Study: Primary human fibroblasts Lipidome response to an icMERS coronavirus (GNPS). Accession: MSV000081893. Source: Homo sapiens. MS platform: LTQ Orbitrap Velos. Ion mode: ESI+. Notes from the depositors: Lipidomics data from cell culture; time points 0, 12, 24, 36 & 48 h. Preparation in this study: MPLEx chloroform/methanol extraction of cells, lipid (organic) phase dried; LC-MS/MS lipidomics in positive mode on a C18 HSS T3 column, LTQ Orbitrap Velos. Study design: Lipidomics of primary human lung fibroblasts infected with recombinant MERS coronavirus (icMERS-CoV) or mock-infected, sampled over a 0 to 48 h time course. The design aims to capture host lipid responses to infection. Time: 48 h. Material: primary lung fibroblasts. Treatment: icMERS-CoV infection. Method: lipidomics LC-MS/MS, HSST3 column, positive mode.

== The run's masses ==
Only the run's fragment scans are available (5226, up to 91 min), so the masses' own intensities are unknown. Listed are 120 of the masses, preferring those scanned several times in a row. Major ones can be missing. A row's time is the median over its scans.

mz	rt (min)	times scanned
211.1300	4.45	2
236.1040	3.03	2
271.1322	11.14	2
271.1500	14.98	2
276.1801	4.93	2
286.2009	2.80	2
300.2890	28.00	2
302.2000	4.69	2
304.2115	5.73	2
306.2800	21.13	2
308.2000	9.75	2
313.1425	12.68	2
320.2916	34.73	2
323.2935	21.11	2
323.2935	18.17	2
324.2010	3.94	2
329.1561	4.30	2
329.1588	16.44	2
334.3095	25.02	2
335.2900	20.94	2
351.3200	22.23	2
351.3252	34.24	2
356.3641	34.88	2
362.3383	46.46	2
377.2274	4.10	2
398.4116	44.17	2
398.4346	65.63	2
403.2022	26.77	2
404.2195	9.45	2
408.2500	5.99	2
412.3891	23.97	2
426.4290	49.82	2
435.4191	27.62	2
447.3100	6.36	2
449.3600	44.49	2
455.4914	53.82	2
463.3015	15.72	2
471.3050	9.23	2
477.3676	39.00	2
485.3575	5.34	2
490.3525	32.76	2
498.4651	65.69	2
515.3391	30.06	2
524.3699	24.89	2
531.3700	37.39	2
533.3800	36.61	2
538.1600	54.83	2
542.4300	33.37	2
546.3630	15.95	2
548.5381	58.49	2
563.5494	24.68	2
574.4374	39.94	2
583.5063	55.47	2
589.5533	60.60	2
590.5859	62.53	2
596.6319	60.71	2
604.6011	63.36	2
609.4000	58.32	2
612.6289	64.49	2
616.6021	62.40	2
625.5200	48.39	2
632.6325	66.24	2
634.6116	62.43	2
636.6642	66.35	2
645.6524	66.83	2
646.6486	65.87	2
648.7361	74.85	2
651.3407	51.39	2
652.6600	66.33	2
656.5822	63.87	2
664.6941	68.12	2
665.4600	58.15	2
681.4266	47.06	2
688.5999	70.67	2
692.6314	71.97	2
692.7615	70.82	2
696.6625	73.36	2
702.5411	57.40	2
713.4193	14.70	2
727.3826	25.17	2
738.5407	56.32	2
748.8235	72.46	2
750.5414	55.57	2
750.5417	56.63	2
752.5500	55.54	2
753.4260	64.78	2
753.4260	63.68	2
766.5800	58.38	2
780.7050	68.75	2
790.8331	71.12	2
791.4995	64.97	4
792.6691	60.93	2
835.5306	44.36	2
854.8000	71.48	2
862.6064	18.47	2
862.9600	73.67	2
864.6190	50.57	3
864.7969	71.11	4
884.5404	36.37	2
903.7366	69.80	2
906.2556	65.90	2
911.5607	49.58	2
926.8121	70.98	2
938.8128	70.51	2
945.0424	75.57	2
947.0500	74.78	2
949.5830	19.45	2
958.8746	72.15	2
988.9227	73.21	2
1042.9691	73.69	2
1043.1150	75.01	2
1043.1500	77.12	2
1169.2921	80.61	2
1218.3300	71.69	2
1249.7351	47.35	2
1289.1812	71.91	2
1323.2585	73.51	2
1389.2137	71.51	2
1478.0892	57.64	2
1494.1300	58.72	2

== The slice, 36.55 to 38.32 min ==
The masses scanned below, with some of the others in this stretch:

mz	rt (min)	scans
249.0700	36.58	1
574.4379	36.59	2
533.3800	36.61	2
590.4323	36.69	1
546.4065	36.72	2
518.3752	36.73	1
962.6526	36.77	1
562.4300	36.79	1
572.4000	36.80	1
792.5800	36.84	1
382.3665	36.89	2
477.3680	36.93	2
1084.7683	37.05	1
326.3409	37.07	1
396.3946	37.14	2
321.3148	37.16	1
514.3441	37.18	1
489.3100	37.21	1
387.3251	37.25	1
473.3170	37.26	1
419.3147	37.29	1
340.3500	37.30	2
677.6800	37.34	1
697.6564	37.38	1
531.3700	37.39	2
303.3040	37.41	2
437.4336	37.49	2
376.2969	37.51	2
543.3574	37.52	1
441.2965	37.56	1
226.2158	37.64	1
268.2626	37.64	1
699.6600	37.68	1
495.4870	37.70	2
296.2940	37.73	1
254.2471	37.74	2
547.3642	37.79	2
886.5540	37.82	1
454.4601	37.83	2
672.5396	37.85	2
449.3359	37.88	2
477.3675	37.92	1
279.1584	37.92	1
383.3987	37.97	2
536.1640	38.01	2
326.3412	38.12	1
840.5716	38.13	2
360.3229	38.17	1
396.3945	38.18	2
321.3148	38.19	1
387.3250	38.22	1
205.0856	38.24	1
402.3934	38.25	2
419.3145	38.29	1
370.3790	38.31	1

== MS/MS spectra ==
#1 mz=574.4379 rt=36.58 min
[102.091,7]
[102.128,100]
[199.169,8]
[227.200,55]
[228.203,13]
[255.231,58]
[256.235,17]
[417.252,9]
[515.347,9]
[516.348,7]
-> By mass alone: 102.128 C6H16N+, 102.091 C5H12NO+. Formula: undetermined. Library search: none.

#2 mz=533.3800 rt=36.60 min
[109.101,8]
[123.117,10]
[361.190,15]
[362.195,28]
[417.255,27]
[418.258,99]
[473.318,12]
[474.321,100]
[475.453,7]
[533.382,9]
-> By mass alone: 123.117 C9H15+, 109.101 C8H13+. Formula: undetermined. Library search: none.

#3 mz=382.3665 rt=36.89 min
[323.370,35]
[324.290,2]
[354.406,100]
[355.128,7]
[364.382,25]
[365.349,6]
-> Ion formula probably C24H48NO2+. Some main peaks are unassigned, so the spectrum may be mixed.

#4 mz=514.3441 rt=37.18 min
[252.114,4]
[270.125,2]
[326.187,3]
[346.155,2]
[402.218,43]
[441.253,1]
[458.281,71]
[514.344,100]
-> Ion formula probably C31H49NO3P+. Another ion of the same compound would help confirm this.
Assigned peaks: 326.187 = C17H29NO3P+ (C14H20 lost); 402.218 = C23H33NO3P+ (C8H16 lost); 458.281 = C27H41NO3P+ (C4H8 lost); 514.344 = precursor

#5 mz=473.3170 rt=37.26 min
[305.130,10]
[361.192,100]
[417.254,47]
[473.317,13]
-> Ion C29H46O3P+, likely [M+H]+ of C29H45O3P; structure open. Class: Benzene and substituted derivatives.
Assigned peaks: 305.130 = C17H22O3P+ (C12H24 lost); 361.192 = C21H30O3P+ (C8H16 lost); 417.254 = C25H38O3P+ (C4H8 lost); 473.317 = precursor

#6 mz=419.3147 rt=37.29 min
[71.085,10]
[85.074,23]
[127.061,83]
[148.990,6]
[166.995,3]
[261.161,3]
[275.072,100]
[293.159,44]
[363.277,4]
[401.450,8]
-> Ion formula probably C26H43O4+. A better scan would help confirm this. Some main peaks are unassigned, so the spectrum may be mixed.

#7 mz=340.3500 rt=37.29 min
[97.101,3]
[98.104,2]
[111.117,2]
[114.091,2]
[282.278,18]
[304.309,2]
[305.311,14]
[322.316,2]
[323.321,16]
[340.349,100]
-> By mass alone: 111.117 C8H15+, 97.101 C7H13+. Formula: undetermined. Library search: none.

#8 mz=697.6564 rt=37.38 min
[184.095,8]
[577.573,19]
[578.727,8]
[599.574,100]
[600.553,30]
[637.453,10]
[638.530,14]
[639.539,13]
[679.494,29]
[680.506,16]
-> Ion formula probably C44H86N2NaO2+. Another ion of the same compound would help confirm this.
Assigned peaks: 577.573 = C42H73+

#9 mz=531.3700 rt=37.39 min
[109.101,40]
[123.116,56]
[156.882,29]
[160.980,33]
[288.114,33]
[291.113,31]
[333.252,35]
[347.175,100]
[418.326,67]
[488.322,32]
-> By mass alone: 123.116 C9H15+, 109.101 C8H13+. Formula: undetermined. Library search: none.

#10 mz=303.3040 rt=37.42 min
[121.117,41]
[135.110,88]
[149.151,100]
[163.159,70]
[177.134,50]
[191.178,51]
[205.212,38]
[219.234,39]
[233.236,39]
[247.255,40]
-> The ion is C22H39+. A better scan would help confirm this. Some main peaks are unassigned, so the spectrum may be mixed.

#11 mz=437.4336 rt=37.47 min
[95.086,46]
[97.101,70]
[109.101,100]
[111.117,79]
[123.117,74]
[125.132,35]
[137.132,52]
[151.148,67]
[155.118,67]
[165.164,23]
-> Ion C29H57O2+, likely [M+H]+ of C29H56O2; structure open.
Assigned peaks: 95.086 = C7H11+; 97.101 = C7H13+; 109.101 = C8H13+; 111.117 = C8H15+; 123.117 = C9H15+; 125.132 = C9H17+; 137.132 = C10H17+; 151.148 = C11H19+; 165.164 = C12H21+

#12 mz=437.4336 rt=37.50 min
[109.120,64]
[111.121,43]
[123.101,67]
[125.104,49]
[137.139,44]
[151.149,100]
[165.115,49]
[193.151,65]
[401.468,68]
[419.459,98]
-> The ion is C29H57O2+. A better scan would help confirm this. Some main peaks are unassigned, so the spectrum may be mixed.

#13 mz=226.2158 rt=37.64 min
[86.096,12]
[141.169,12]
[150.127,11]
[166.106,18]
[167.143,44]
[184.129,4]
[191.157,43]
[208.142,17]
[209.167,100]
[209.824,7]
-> Ion formula probably C14H28NO+. Some main peaks are unassigned, so the spectrum may be mixed.

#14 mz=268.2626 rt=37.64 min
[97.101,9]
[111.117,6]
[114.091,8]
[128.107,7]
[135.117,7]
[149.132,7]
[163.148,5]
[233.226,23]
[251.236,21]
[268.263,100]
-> Tentatively the lipid FA 17:1 amide (C17H33NO, [M+H]+).
Assigned peaks: 97.101 = C7H13+ (C10H21NO lost); 111.117 = C8H15+ (C9H19NO lost); 114.091 = C6H12NO+ (C11H22 lost); 128.107 = C7H14NO+ (C10H20 lost); 135.117 = C10H15+; 233.226 = C17H29+ (H2O + NH3 lost); 251.236 = C17H31O+ (NH3 lost); 268.263 = precursor

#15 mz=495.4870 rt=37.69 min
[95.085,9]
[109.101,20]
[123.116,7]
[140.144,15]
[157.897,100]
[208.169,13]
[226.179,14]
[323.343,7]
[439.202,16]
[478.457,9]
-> Ion formula probably C31H63N2O2+. A better scan would help confirm this.

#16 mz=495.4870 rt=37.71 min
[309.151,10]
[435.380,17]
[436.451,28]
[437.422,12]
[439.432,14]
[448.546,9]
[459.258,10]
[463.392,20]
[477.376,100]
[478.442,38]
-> Ion formula probably C31H63N2O2+. A better scan would help confirm this. Some main peaks are unassigned, so the spectrum may be mixed.

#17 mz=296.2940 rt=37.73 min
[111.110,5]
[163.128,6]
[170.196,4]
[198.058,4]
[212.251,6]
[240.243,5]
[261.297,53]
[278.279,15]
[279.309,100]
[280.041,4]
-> Ion formula probably C19H38NO+. A better scan would help confirm this. Some main peaks are unassigned, so the spectrum may be mixed.

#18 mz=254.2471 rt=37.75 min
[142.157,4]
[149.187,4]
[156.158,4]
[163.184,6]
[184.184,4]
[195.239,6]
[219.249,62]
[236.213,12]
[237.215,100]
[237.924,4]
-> The ion is C16H32NO+. A better scan would help confirm this. Some main peaks are unassigned, so the spectrum may be mixed.

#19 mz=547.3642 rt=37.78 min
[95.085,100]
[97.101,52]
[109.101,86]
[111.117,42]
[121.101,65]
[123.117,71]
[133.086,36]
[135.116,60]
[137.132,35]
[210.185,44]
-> By mass alone: 137.132 C10H17+, 135.116 C10H15+, 123.117 C9H15+, 121.101 C9H13+, 111.117 C8H15+, 109.101 C8H13+, 97.101 C7H13+, 95.085 C7H11+. Formula: undetermined. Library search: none.

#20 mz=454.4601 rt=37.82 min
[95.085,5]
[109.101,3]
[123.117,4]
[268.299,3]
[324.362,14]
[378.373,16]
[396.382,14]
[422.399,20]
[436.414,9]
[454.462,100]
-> Ion formula probably C29H60NO2+.

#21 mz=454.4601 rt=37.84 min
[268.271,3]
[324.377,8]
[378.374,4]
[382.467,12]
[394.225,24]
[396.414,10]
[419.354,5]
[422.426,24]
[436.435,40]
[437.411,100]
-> Ion formula probably C29H60NO2+. A better scan would help confirm this. Some main peaks are unassigned, so the spectrum may be mixed.

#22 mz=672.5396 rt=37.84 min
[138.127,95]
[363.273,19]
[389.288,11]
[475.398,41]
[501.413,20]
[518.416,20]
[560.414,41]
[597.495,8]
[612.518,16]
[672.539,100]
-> Likely inorganic or metal-containing ion. A better scan would help confirm this.

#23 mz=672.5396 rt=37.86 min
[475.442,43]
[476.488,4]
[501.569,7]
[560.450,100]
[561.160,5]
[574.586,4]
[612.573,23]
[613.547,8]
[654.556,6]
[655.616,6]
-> Likely inorganic or metal-containing ion. A better scan would help confirm this.

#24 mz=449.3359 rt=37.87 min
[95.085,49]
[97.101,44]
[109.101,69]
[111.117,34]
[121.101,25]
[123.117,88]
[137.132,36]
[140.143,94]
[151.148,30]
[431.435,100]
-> By mass alone: 151.148 C11H19+, 140.143 C9H18N+, 137.132 C10H17+, 123.117 C9H15+, 121.101 C9H13+, 111.117 C8H15+, 109.101 C8H13+, 97.101 C7H13+, 95.085 C7H11+. Formula: undetermined. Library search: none.

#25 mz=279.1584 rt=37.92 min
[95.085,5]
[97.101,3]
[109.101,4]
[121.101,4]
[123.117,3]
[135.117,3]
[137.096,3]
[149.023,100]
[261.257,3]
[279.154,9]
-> Ion C16H23O4+, likely [M+H]+ of C16H22O4; structure open. Class: Benzene and substituted derivatives.
Assigned peaks: 95.085 = C7H11+ (C9H12O4 lost); 109.101 = C8H13+ (C8H10O4 lost); 121.101 = C9H13+ (C7H10O4 lost); 149.023 = C8H5O3+ (C8H18O lost)

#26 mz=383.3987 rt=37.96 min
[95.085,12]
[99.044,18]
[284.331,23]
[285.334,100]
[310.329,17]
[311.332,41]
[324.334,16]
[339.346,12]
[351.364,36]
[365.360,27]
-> By mass alone: 95.085 C7H11+. Formula: undetermined. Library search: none.

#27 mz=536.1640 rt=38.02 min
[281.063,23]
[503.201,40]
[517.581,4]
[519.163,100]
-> Likely siloxane background ion. A better scan would help confirm this.

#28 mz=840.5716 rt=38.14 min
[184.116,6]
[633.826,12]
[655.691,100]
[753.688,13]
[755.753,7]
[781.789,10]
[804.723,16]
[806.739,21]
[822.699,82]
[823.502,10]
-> Ion formula probably C46H83NO10P+. Some main peaks are unassigned, so the spectrum may be mixed.

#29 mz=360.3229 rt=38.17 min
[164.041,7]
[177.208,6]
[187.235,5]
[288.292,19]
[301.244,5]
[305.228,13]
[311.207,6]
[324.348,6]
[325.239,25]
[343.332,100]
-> The ion is C22H43NNaO+. Another ion of the same compound would help confirm this.

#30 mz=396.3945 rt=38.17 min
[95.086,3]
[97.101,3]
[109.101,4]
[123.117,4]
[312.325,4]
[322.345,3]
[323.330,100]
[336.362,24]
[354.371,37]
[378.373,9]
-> Tentative formulas, best first: C24H50N3O+, score 0.21. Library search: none.

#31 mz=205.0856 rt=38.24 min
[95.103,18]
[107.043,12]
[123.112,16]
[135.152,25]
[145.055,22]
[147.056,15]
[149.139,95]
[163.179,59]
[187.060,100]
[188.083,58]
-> Ion formula probably C12H13O3+. A better scan would help confirm this. Some main peaks are unassigned, so the spectrum may be mixed.

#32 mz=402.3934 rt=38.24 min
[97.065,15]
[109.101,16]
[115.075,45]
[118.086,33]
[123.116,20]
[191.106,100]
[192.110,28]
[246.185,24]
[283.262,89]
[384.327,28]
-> By mass alone: 123.116 C9H15+, 118.086 C5H12NO2+, 109.101 C8H13+, 97.065 C6H9O+. Tentative formulas, best first: C24H52NO3+, score 0.19. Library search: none.

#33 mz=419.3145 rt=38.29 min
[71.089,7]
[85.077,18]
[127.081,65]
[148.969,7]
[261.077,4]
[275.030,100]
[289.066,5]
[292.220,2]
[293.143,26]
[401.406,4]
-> The ion is C26H43O4+. A better scan would help confirm this. Some main peaks are unassigned, so the spectrum may be mixed.

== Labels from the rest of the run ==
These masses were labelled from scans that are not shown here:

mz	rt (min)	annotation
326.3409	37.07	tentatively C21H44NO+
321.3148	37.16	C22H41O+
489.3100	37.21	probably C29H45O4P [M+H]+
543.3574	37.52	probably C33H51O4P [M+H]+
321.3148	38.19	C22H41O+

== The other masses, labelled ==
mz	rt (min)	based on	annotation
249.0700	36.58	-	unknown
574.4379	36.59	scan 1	unknown
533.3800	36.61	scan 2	unknown
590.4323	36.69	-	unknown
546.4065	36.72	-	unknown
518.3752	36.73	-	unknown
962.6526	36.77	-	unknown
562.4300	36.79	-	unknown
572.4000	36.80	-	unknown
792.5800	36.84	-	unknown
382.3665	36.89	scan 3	tentatively C24H48NO2+ (the spectrum may be mixed)
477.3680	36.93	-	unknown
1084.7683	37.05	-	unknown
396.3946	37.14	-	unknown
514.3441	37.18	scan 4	tentatively C31H49NO3P+
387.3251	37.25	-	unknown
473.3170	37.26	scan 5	probably C29H45O3P [M+H]+
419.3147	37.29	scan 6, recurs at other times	tentatively C26H43O4+ (the spectrum may be mixed) (perhaps background, or a peak's tail)
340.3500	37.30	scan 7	unknown
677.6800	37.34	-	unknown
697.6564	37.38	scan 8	tentatively C44H86N2NaO2+
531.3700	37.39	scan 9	unknown
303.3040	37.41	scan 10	probably C22H39+ (the spectrum may be mixed)
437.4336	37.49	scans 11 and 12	probably C29H56O2 [M+H]+
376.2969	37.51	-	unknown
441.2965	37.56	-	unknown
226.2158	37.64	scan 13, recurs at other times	tentatively C14H28NO+ (the spectrum may be mixed) (perhaps background, or a peak's tail)
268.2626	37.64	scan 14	tentatively FA 17:1 amide, C17H33NO [M+H]+, usually a lab contaminant
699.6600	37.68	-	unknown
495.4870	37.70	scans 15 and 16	tentatively C31H63N2O2+
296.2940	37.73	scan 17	tentatively C19H38NO+ (the spectrum may be mixed)
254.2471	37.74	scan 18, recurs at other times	probably C16H32NO+ (the spectrum may be mixed) (perhaps background, or a peak's tail)
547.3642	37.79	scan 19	unknown
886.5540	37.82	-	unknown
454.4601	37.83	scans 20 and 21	tentatively C29H60NO2+
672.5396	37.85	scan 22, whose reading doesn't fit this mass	unknown
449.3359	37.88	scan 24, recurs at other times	unknown (perhaps background, or a peak's tail)
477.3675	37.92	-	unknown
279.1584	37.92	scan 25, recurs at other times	probably C16H22O4 [M+H]+ (perhaps background, or a peak's tail)
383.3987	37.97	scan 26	unknown
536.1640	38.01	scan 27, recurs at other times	probably a siloxane background ion (perhaps background, or a peak's tail)
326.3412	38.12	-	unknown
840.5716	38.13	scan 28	tentatively C46H83NO10P+ (the spectrum may be mixed)
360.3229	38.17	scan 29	probably C22H43NNaO+
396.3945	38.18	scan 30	unknown
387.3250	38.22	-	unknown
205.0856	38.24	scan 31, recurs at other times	tentatively C12H13O3+ (the spectrum may be mixed) (perhaps background, or a peak's tail)
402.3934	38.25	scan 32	unknown
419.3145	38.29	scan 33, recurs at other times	probably C26H43O4+ (the spectrum may be mixed) (perhaps background, or a peak's tail)
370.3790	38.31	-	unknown